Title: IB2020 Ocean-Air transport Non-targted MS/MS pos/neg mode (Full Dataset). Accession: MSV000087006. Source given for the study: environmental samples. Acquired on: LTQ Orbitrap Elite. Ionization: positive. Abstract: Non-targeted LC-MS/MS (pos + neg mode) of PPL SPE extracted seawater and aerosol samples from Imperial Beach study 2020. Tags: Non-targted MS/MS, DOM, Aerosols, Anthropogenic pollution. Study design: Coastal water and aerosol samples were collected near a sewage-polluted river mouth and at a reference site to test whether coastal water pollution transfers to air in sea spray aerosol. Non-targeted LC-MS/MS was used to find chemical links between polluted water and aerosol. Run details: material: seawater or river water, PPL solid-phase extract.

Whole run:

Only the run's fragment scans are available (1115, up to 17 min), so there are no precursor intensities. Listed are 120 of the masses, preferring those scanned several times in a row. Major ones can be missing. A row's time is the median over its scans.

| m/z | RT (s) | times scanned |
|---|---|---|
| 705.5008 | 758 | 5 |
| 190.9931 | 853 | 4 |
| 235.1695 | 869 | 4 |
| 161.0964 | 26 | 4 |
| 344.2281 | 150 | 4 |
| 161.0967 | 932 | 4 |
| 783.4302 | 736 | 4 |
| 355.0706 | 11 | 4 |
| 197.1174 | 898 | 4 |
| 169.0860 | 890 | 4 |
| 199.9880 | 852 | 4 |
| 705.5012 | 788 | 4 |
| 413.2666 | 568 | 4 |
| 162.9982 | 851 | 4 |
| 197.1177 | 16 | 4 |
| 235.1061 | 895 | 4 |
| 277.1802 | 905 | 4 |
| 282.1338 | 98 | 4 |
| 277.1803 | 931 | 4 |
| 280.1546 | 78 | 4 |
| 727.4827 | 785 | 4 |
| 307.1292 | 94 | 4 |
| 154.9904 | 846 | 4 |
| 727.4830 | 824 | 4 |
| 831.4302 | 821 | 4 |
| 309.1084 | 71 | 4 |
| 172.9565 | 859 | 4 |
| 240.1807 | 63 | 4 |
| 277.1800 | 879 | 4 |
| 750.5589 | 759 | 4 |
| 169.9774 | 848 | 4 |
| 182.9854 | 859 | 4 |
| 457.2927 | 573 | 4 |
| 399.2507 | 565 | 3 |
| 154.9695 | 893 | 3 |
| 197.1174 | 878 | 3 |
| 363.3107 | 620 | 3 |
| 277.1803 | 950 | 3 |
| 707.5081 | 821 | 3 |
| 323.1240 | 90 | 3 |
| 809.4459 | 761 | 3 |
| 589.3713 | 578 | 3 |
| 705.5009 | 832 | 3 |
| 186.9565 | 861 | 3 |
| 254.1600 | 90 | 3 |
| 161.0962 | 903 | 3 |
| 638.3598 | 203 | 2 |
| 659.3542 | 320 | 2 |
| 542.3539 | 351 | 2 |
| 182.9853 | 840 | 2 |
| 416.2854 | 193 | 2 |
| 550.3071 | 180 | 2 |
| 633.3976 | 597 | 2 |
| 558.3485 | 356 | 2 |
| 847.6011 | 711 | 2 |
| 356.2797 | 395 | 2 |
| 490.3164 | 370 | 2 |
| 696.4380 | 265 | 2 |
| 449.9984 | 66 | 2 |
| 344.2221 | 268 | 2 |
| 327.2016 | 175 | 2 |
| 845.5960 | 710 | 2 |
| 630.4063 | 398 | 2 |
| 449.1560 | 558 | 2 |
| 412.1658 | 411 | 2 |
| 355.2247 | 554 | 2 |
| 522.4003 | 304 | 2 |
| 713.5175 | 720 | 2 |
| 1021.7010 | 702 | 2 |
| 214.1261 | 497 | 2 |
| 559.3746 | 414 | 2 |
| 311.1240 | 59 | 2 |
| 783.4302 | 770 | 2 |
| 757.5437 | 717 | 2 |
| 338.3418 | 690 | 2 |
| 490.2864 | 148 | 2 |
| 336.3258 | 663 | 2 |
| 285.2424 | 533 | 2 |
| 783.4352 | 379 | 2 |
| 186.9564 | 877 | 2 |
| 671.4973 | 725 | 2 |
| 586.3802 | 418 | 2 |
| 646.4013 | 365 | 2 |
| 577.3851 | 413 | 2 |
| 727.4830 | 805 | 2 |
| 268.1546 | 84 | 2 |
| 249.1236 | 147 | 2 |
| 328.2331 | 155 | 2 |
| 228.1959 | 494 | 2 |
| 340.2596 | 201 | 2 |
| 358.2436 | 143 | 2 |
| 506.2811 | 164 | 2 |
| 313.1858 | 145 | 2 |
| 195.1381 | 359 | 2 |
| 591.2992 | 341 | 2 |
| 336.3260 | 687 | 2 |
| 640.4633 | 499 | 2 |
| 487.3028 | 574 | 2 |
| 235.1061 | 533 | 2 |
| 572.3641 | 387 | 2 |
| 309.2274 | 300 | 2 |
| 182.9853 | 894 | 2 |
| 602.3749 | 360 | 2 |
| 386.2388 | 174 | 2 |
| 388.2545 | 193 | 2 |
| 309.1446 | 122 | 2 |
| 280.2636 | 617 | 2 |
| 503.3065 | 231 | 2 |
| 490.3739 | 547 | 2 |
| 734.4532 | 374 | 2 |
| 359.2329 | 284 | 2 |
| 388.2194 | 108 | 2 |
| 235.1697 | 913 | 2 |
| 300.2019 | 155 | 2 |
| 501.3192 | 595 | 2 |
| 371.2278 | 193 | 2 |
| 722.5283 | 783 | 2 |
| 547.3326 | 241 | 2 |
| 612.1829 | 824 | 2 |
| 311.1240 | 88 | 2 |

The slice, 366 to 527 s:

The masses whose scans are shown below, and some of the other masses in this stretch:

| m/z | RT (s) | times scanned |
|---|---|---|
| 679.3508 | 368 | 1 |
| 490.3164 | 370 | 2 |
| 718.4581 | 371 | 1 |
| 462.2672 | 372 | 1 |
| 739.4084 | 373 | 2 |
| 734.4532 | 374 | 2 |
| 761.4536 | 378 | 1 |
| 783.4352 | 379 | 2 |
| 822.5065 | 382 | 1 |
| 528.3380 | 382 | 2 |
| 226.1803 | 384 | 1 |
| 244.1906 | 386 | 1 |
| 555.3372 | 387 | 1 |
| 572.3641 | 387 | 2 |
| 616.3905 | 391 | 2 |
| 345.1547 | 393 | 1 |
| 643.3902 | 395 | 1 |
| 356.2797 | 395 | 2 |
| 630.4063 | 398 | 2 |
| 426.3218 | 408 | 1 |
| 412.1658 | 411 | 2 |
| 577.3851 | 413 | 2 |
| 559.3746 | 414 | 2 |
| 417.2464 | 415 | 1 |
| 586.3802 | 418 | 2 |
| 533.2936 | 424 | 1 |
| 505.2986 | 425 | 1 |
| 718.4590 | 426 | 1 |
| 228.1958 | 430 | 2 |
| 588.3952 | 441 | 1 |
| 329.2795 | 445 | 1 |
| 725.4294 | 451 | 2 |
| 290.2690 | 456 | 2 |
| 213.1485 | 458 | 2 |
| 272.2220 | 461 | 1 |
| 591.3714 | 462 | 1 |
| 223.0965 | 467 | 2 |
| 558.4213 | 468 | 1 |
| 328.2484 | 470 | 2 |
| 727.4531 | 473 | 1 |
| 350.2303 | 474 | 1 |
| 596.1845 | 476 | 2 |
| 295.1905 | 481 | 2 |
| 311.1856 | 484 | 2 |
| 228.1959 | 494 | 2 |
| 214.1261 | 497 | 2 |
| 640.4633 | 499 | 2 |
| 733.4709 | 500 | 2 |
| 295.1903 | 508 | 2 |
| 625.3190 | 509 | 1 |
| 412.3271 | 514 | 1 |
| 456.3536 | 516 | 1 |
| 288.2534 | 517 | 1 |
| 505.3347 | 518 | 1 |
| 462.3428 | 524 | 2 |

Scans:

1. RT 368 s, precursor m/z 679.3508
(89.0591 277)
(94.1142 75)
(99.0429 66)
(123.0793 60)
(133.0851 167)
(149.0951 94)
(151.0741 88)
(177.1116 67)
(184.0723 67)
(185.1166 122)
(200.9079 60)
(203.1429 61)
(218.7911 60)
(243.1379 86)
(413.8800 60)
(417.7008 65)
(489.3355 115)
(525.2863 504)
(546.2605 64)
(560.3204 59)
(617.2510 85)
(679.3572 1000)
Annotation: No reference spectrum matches. Formula: undetermined. Fragments with one fitting formula: 133.0851 C6H13O3+, 89.0591 C4H9O2+.

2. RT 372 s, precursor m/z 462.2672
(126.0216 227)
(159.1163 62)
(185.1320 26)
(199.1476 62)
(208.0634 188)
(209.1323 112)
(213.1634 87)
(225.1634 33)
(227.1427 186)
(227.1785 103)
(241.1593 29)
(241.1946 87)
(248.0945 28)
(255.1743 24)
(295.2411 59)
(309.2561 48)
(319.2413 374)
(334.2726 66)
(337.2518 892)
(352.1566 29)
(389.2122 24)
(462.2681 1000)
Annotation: Ion formula probably C26H40NO4S+.
Peak assignments:
462.2681 = C26H40NO4S+ precursor
337.2518 = C24H33O+ (loss of C2H7NO3S)
334.2726 = C21H36NO2+ (loss of C5H4O2S)
319.2413 = C24H31+
309.2561 = C23H33+ (loss of C3H7NO4S)
295.2411 = C22H31+ (loss of C4H9NO4S)
241.1946 = C18H25+
227.1785 = C17H23+
227.1427 = C16H19O+
213.1634 = C16H21+
209.1323 = C16H17+
208.0634 = C7H14NO4S+
199.1476 = C15H19+
159.1163 = C12H15+
126.0216 = C2H8NO3S+

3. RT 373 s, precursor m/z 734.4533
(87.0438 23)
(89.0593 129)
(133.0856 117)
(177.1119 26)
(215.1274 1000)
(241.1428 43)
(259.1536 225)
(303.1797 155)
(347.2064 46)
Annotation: Ion C33H68NO16+, likely [M+NH4]+ of C33H64O16; structure open.
Peak assignments:
347.2064 = C17H31O7+
303.1797 = C15H27O6+
259.1536 = C13H23O5+
241.1428 = C13H21O4+
215.1274 = C11H19O4+
133.0856 = C6H13O3+
89.0593 = C4H9O2+

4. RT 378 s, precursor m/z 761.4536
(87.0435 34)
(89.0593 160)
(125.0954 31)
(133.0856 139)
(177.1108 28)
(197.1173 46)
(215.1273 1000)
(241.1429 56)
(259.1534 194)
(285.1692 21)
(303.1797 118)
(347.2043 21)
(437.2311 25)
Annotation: The ion is C35H69O17+.
Peak assignments:
303.1797 = C15H27O6+
259.1534 = C13H23O5+
241.1429 = C13H21O4+
215.1273 = C11H19O4+
197.1173 = C11H17O3+
133.0856 = C6H13O3+
89.0593 = C4H9O2+

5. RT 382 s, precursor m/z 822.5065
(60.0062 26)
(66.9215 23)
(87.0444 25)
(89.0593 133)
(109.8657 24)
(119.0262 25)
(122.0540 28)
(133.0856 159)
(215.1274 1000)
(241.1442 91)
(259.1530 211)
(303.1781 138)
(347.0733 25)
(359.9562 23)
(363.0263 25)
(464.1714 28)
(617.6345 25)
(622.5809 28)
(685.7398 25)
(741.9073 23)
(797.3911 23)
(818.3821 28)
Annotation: Ion C37H76NO18+, likely [M+NH4]+ of C37H72O18; structure open.
Possible structures for C37H72O18 [M+NH4]+ (probability):
O=C(O)CCCCCCCC(=O)OCCOCCOCCOCCOCCOCCOCCOCCOCCOCCOCCOCCOCCOCCO (in silico): 0.17
not listed: 0.83
Peak assignments:
259.1530 = C13H23O5+
215.1274 = C11H19O4+
133.0856 = C6H13O3+
89.0593 = C4H9O2+

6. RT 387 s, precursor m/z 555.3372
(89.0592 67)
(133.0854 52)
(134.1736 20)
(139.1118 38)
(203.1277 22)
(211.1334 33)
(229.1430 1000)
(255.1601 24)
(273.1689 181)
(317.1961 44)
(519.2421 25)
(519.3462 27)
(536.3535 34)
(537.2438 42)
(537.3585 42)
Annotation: Tentatively O=C(CCCCCCCCC(=O)OCCOCCOCCOCCO)OCCOCCOCCOCCO or a related isomer (C26H50O12, [M+H]+).
Possible structures for C26H50O12 [M+H]+ (probability):
O=C(CCCCCCCCC(=O)OCCOCCOCCOCCO)OCCOCCOCCOCCO: 0.41
O=C(O)CCCCCCCCC(=O)OCCOCCOCCOCCOCCOCCOCCOCCO (in silico): 0.08
not listed: 0.51
Peak assignments:
273.1689 = C14H25O5+
229.1430 = C12H21O4+
133.0854 = C6H13O3+
89.0592 = C4H9O2+

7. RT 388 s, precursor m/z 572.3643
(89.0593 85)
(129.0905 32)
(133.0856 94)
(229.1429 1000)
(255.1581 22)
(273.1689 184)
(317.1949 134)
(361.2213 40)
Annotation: Appears at about the same time as scan 6, and together they fit one molecule, C26H50O12, as [M+H]+ there and [M+NH4]+ here. [M+NH4]+ of C26H50O12; best candidate, uncertain: O=C(CCCCCCCCC(=O)OCCOCCOCCOCCO)OCCOCCOCCOCCO.
Possible structures for C26H50O12 [M+NH4]+ (probability):
O=C(CCCCCCCCC(=O)OCCOCCOCCOCCO)OCCOCCOCCOCCO: 0.67
not listed: 0.33
Peak assignments:
273.1689 = C14H25O5+
229.1429 = C12H21O4+
133.0856 = C6H13O3+
89.0593 = C4H9O2+

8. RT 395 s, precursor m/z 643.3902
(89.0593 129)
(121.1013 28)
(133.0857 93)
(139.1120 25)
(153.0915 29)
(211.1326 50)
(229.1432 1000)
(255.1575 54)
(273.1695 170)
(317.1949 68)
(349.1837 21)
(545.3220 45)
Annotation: Ion C30H59O14+, likely [M+H]+ of C30H58O14; structure open.
Possible structures for C30H58O14 [M+H]+ (probability):
O=C(O)CCCCCCCCC(=O)OCCOCCOCCOCCOCCOCCOCCOCCOCCOCCO (in silico): 0.15
O=C(CCCCCCCCC(=O)OCCOCCOCCOCCOCCO)OCCOCCOCCOCCOCCO (in silico): 0.04
not listed: 0.81
Peak assignments:
317.1949 = C16H29O6+
273.1695 = C14H25O5+
255.1575 = C14H23O4+
229.1432 = C12H21O4+
211.1326 = C12H19O3+
133.0857 = C6H13O3+
89.0593 = C4H9O2+

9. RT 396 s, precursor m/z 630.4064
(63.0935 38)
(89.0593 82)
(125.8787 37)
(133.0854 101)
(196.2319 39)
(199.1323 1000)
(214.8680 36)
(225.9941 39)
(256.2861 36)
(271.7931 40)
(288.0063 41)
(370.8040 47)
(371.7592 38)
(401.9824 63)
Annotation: Ion C29H60NO13+, likely [M+NH4]+ of C29H56O13; structure open. A better scan would help confirm this.
Peak assignments:
199.1323 = C11H19O3+
133.0854 = C6H13O3+
89.0593 = C4H9O2+

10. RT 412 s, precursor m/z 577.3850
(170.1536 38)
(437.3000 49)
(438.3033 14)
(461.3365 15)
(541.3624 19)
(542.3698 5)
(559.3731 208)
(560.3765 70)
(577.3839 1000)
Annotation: Ion formula probably C32H53N2O7+.
Peak assignments:
577.3839 = C32H53N2O7+ precursor
559.3731 = C32H51N2O6+ (loss of H2O)
541.3624 = C32H49N2O5+ (loss of 2 H2O)
461.3365 = C27H45N2O4+ (loss of C5H8O3)
437.3000 = C24H41N2O5+ (loss of C8H12O2)
170.1536 = C10H20NO+

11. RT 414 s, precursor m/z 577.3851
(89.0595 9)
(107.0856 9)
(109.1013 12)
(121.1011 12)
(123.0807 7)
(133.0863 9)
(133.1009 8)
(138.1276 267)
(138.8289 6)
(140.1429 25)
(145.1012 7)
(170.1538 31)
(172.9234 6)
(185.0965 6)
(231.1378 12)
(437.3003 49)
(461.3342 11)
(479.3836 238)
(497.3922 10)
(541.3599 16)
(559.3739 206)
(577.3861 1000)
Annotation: Ion formula probably C32H53N2O7+.
Peak assignments:
577.3861 = C32H53N2O7+ precursor
559.3739 = C32H51N2O6+ (loss of H2O)
479.3836 = C28H51N2O4+ (loss of C4H2O3)
437.3003 = C24H41N2O5+ (loss of C8H12O2)
231.1378 = C15H19O2+
170.1538 = C10H20NO+
140.1429 = C9H18N+
138.1276 = C9H16N+
121.1011 = C9H13+
109.1013 = C8H13+

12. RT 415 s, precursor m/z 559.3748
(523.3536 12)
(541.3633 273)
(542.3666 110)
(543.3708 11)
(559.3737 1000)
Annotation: Ion formula probably C32H51N2O6+.
Possible structures for C32H50N2O6 [M+H]+ (probability):
CC1CC(C)CC(C)C(O)C(C#N)=CC=CCC(C2CCCC2C(=O)N2CCOCC2)OC(=O)CC(O)C(C)C1: 0.12
CC1(C)CC(C(CC(=O)O)NC(=O)CON=C2C=C3CCC4C(CCC5(C)C4CCC5(C)O)C3(C)CC2)CCO1: 0.04
not listed: 0.84
Peak assignments:
559.3737 = C32H51N2O6+ precursor
541.3633 = C32H49N2O5+ (loss of H2O)

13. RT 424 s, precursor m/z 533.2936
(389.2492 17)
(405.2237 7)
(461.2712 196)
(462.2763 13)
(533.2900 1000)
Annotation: Ion C24H46NaO11+, likely [M+Na]+ of C24H46O11; structure open.
Peak assignments:
533.2900 = C24H46NaO11+ precursor
461.2712 = C21H42NaO9+ (loss of C3H4O2)
389.2492 = C18H38NaO7+ (loss of C6H8O4)

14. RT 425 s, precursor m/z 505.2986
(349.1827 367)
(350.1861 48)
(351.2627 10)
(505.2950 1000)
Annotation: Ion C23H46NaO10+, likely [M+Na]+ of C23H46O10; structure open. Another ion of the same compound would help confirm this.
Peak assignments:
505.2950 = C23H46NaO10+ precursor
349.1827 = C14H30NaO8+ (loss of C9H16O2)

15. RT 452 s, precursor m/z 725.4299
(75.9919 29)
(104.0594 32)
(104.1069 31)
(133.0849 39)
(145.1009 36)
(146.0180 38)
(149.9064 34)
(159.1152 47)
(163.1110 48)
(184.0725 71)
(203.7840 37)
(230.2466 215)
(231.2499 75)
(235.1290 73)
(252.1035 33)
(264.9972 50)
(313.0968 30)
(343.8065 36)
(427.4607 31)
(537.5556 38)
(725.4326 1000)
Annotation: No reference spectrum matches. Formula: undetermined. Fragments with one fitting formula: 163.1110 C11H15O+, 145.1009 C11H13+, 104.1069 C5H14NO+.

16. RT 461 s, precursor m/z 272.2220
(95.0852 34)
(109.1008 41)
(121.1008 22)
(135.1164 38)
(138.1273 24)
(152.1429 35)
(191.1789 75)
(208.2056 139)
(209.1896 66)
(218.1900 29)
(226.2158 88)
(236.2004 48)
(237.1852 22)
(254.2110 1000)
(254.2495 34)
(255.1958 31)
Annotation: Ion C15H30NO3+, likely [M+H]+ of C15H29NO3; structure open.
Possible structures for C15H29NO3 [M+H]+ (probability):
15-amino-15-oxopentadecanoic acid, NC(=O)CCCCCCCCCCCCCC(=O)O (in silico): 0.16
not listed: 0.84
Peak assignments:
254.2110 = C15H28NO2+ (loss of H2O)
236.2004 = C15H26NO+ (loss of 2 H2O)
226.2158 = C14H28NO+ (loss of CH2O2)
209.1896 = C14H25O+ (loss of CH5NO2)
208.2056 = C14H26N+ (loss of CH2O2 + H2O)
191.1789 = C14H23+
109.1008 = C8H13+ (loss of C7H17NO3)

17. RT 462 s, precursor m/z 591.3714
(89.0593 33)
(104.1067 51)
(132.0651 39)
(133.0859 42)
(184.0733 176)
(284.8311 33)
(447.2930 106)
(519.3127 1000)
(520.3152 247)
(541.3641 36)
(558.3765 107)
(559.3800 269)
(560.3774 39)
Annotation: Ion C28H56NaO11+, likely [M+Na]+ of C28H56O11; structure open. Another ion of the same compound would help confirm this.
Peak assignments:
519.3127 = C24H48NaO10+ (loss of C4H8O)
133.0859 = C6H13O3+

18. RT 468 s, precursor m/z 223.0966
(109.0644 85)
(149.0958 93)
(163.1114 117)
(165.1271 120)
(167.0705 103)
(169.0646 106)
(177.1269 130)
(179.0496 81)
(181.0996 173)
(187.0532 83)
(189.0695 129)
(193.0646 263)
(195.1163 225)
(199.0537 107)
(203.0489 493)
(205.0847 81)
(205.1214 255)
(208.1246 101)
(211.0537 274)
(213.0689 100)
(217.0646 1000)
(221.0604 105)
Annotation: The ion is C12H15O4+. A better scan would help confirm this.

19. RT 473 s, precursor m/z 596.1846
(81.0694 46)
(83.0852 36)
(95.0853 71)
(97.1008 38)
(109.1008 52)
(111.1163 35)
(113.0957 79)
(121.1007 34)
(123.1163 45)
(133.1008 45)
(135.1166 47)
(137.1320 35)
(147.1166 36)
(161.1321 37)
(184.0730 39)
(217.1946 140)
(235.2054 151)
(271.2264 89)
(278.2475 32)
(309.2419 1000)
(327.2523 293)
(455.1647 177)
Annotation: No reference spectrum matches. Formula: undetermined. Mass differences fit C2H8NO4P to 455.1647. Fragments with one fitting formula: 113.0957 C7H13O+, 109.1008 C8H13+, 95.0853 C7H11+.

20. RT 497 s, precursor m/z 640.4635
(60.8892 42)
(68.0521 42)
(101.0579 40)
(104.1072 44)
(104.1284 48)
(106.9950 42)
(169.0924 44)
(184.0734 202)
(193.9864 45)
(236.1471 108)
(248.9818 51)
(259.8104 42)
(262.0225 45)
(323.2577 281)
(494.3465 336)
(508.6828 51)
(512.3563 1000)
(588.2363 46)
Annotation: Ion formula probably C32H66NO11+. Another ion of the same compound would help confirm this.

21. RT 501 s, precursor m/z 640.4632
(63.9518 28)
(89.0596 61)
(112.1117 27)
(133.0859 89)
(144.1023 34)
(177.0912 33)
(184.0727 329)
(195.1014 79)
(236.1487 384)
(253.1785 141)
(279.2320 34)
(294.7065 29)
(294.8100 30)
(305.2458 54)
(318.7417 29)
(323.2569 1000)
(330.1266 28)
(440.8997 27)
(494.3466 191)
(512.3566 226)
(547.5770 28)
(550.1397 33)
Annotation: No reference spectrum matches. Formula: undetermined. Fragments with one fitting formula: 133.0859 C6H13O3+, 89.0596 C4H9O2+.

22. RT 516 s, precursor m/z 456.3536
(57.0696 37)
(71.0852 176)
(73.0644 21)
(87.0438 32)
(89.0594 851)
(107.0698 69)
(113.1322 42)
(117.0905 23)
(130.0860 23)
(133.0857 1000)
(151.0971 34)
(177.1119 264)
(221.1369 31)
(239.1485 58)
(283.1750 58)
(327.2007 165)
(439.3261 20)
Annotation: Ion C22H50NO8+, likely [M+NH4]+ of C22H46O8; structure open. Class: Organooxygen compounds.
Possible structures for C22H46O8 [M+NH4]+ (probability):
CCCCCCCCOCCOCCOCCOCCOCCOCCOCCO: 0.47
CCCCC(CC)COCCOCCOCCOCCOCCOCCOCCO: 0.09
not listed: 0.44
Peak assignments:
327.2007 = C14H31O8+ (loss of C8H19N)
283.1750 = C12H27O7+ (loss of C10H23NO)
239.1485 = C10H23O6+
177.1119 = C8H17O4+
133.0857 = C6H13O3+
113.1322 = C8H17+
107.0698 = C4H11O3+
89.0594 = C4H9O2+
71.0852 = C5H11+

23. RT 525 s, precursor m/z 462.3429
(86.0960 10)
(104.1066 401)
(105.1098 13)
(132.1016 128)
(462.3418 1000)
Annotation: Tentatively LDGCC 14:0, CCCCCCCCCCCCCC(=O)OCC(O)COC(OCC[N+](C)(C)C)C(=O)[O-] or a related isomer (C24H47NO7, [M+H]+).
Peak assignments:
462.3418 = C24H48NO7+ precursor
132.1016 = C6H14NO2+
104.1066 = C5H14NO+

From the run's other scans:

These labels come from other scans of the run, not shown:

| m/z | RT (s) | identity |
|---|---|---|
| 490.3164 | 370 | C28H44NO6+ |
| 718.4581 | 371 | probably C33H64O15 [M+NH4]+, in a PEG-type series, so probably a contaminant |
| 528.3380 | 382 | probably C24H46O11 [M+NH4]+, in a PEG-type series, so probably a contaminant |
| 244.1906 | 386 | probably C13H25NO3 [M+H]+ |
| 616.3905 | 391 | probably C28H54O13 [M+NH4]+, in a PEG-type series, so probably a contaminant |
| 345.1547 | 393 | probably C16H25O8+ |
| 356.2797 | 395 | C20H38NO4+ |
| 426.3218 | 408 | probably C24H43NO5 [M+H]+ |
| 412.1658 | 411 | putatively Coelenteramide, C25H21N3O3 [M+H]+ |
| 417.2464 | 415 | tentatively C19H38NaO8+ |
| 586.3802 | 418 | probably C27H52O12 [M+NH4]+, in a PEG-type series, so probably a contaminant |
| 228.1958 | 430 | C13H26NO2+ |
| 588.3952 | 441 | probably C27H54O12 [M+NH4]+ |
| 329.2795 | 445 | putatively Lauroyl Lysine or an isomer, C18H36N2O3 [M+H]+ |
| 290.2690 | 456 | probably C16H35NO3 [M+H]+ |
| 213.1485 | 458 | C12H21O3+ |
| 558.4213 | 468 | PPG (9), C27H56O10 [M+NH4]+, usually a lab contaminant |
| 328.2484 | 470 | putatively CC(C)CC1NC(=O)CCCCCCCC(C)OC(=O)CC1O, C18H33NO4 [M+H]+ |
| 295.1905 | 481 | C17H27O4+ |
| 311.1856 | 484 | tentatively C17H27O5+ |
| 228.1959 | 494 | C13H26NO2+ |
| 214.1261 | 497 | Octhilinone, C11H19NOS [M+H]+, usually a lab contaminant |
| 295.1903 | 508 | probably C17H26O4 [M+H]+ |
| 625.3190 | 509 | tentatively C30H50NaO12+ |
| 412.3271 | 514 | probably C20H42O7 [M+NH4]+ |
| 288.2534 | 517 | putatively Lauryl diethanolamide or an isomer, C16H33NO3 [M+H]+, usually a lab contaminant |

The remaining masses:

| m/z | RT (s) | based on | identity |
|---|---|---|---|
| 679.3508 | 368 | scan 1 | no label |
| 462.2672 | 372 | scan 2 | tentatively C26H40NO4S+ |
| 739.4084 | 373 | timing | probably [M+Na]+ of the molecule that gives 734.4532 (C33H64O16), in a PEG-type series, so probably a contaminant |
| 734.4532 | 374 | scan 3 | probably C33H64O16 [M+NH4]+, in a PEG-type series, so probably a contaminant |
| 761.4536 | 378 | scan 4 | C35H69O17+ |
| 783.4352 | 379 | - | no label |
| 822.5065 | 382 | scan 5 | probably C37H72O18 [M+NH4]+, in a PEG-type series, so probably a contaminant |
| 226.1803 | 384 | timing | probably [M+H-H2O]+ of the molecule that gives 244.1906 (C13H25NO3) |
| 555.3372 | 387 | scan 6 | tentatively O=C(CCCCCCCCC(=O)OCCOCCOCCOCCO)OCCOCCOCCOCCO or an isomer, C26H50O12 [M+H]+, usually a lab contaminant |
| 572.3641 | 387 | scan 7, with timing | probably [M+NH4]+ of the molecule that gives 555.3372 (tentatively O=C(CCCCCCCCC(=O)OCCOCCOCCOCCO)OCCOCCOCCOCCO or an isomer), usually a lab contaminant |
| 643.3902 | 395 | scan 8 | probably C30H58O14 [M+H]+ |
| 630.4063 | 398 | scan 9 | probably C29H56O13 [M+NH4]+, in a PEG-type series, so probably a contaminant |
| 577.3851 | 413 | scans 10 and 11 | tentatively C32H53N2O7+ |
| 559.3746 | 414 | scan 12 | tentatively C32H51N2O6+ |
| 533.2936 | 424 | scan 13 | probably C24H46O11 [M+Na]+ |
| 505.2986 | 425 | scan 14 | probably C23H46O10 [M+Na]+ |
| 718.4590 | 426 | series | likely a PEG-type polymer or detergent, one of a series 44.026 Da apart in neutral mass |
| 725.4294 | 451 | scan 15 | no label |
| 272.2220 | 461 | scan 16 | probably C15H29NO3 [M+H]+ |
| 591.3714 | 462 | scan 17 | probably C28H56O11 [M+Na]+ |
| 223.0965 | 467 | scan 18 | probably C12H15O4+ |
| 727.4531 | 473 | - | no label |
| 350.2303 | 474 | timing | probably [M+Na]+ of the molecule that gives 328.2484 (putatively CC(C)CC1NC(=O)CCCCCCCC(C)OC(=O)CC1O) |
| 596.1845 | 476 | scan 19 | no label |
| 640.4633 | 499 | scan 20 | tentatively C32H66NO11+ |
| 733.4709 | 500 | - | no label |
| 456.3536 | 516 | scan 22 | probably C22H46O8 [M+NH4]+ |
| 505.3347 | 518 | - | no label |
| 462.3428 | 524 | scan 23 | tentatively LDGCC 14:0 or an isomer, C24H47NO7 [M+H]+ |

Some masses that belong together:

- At 374 s, 2 masses probably come from one molecule, C33H64O16, in a PEG-type series, so probably a contaminant: 734.4532 [M+NH4]+ and 739.4084 [M+Na]+.
- At 386 s, 2 masses probably come from one molecule, C13H25NO3: 244.1906 [M+H]+ and 226.1803 [M+H-H2O]+.
- At 387 s, 2 masses probably come from one molecule, tentatively O=C(CCCCCCCCC(=O)OCCOCCOCCOCCO)OCCOCCOCCOCCO or an isomer (C26H50O12), usually a lab contaminant: 555.3372 [M+H]+ and 572.3641 [M+NH4]+.
- At 470 s, 2 masses probably come from one molecule, putatively CC(C)CC1NC(=O)CCCCCCCC(C)OC(=O)CC1O (C18H33NO4): 328.2484 [M+H]+ and 350.2303 [M+Na]+.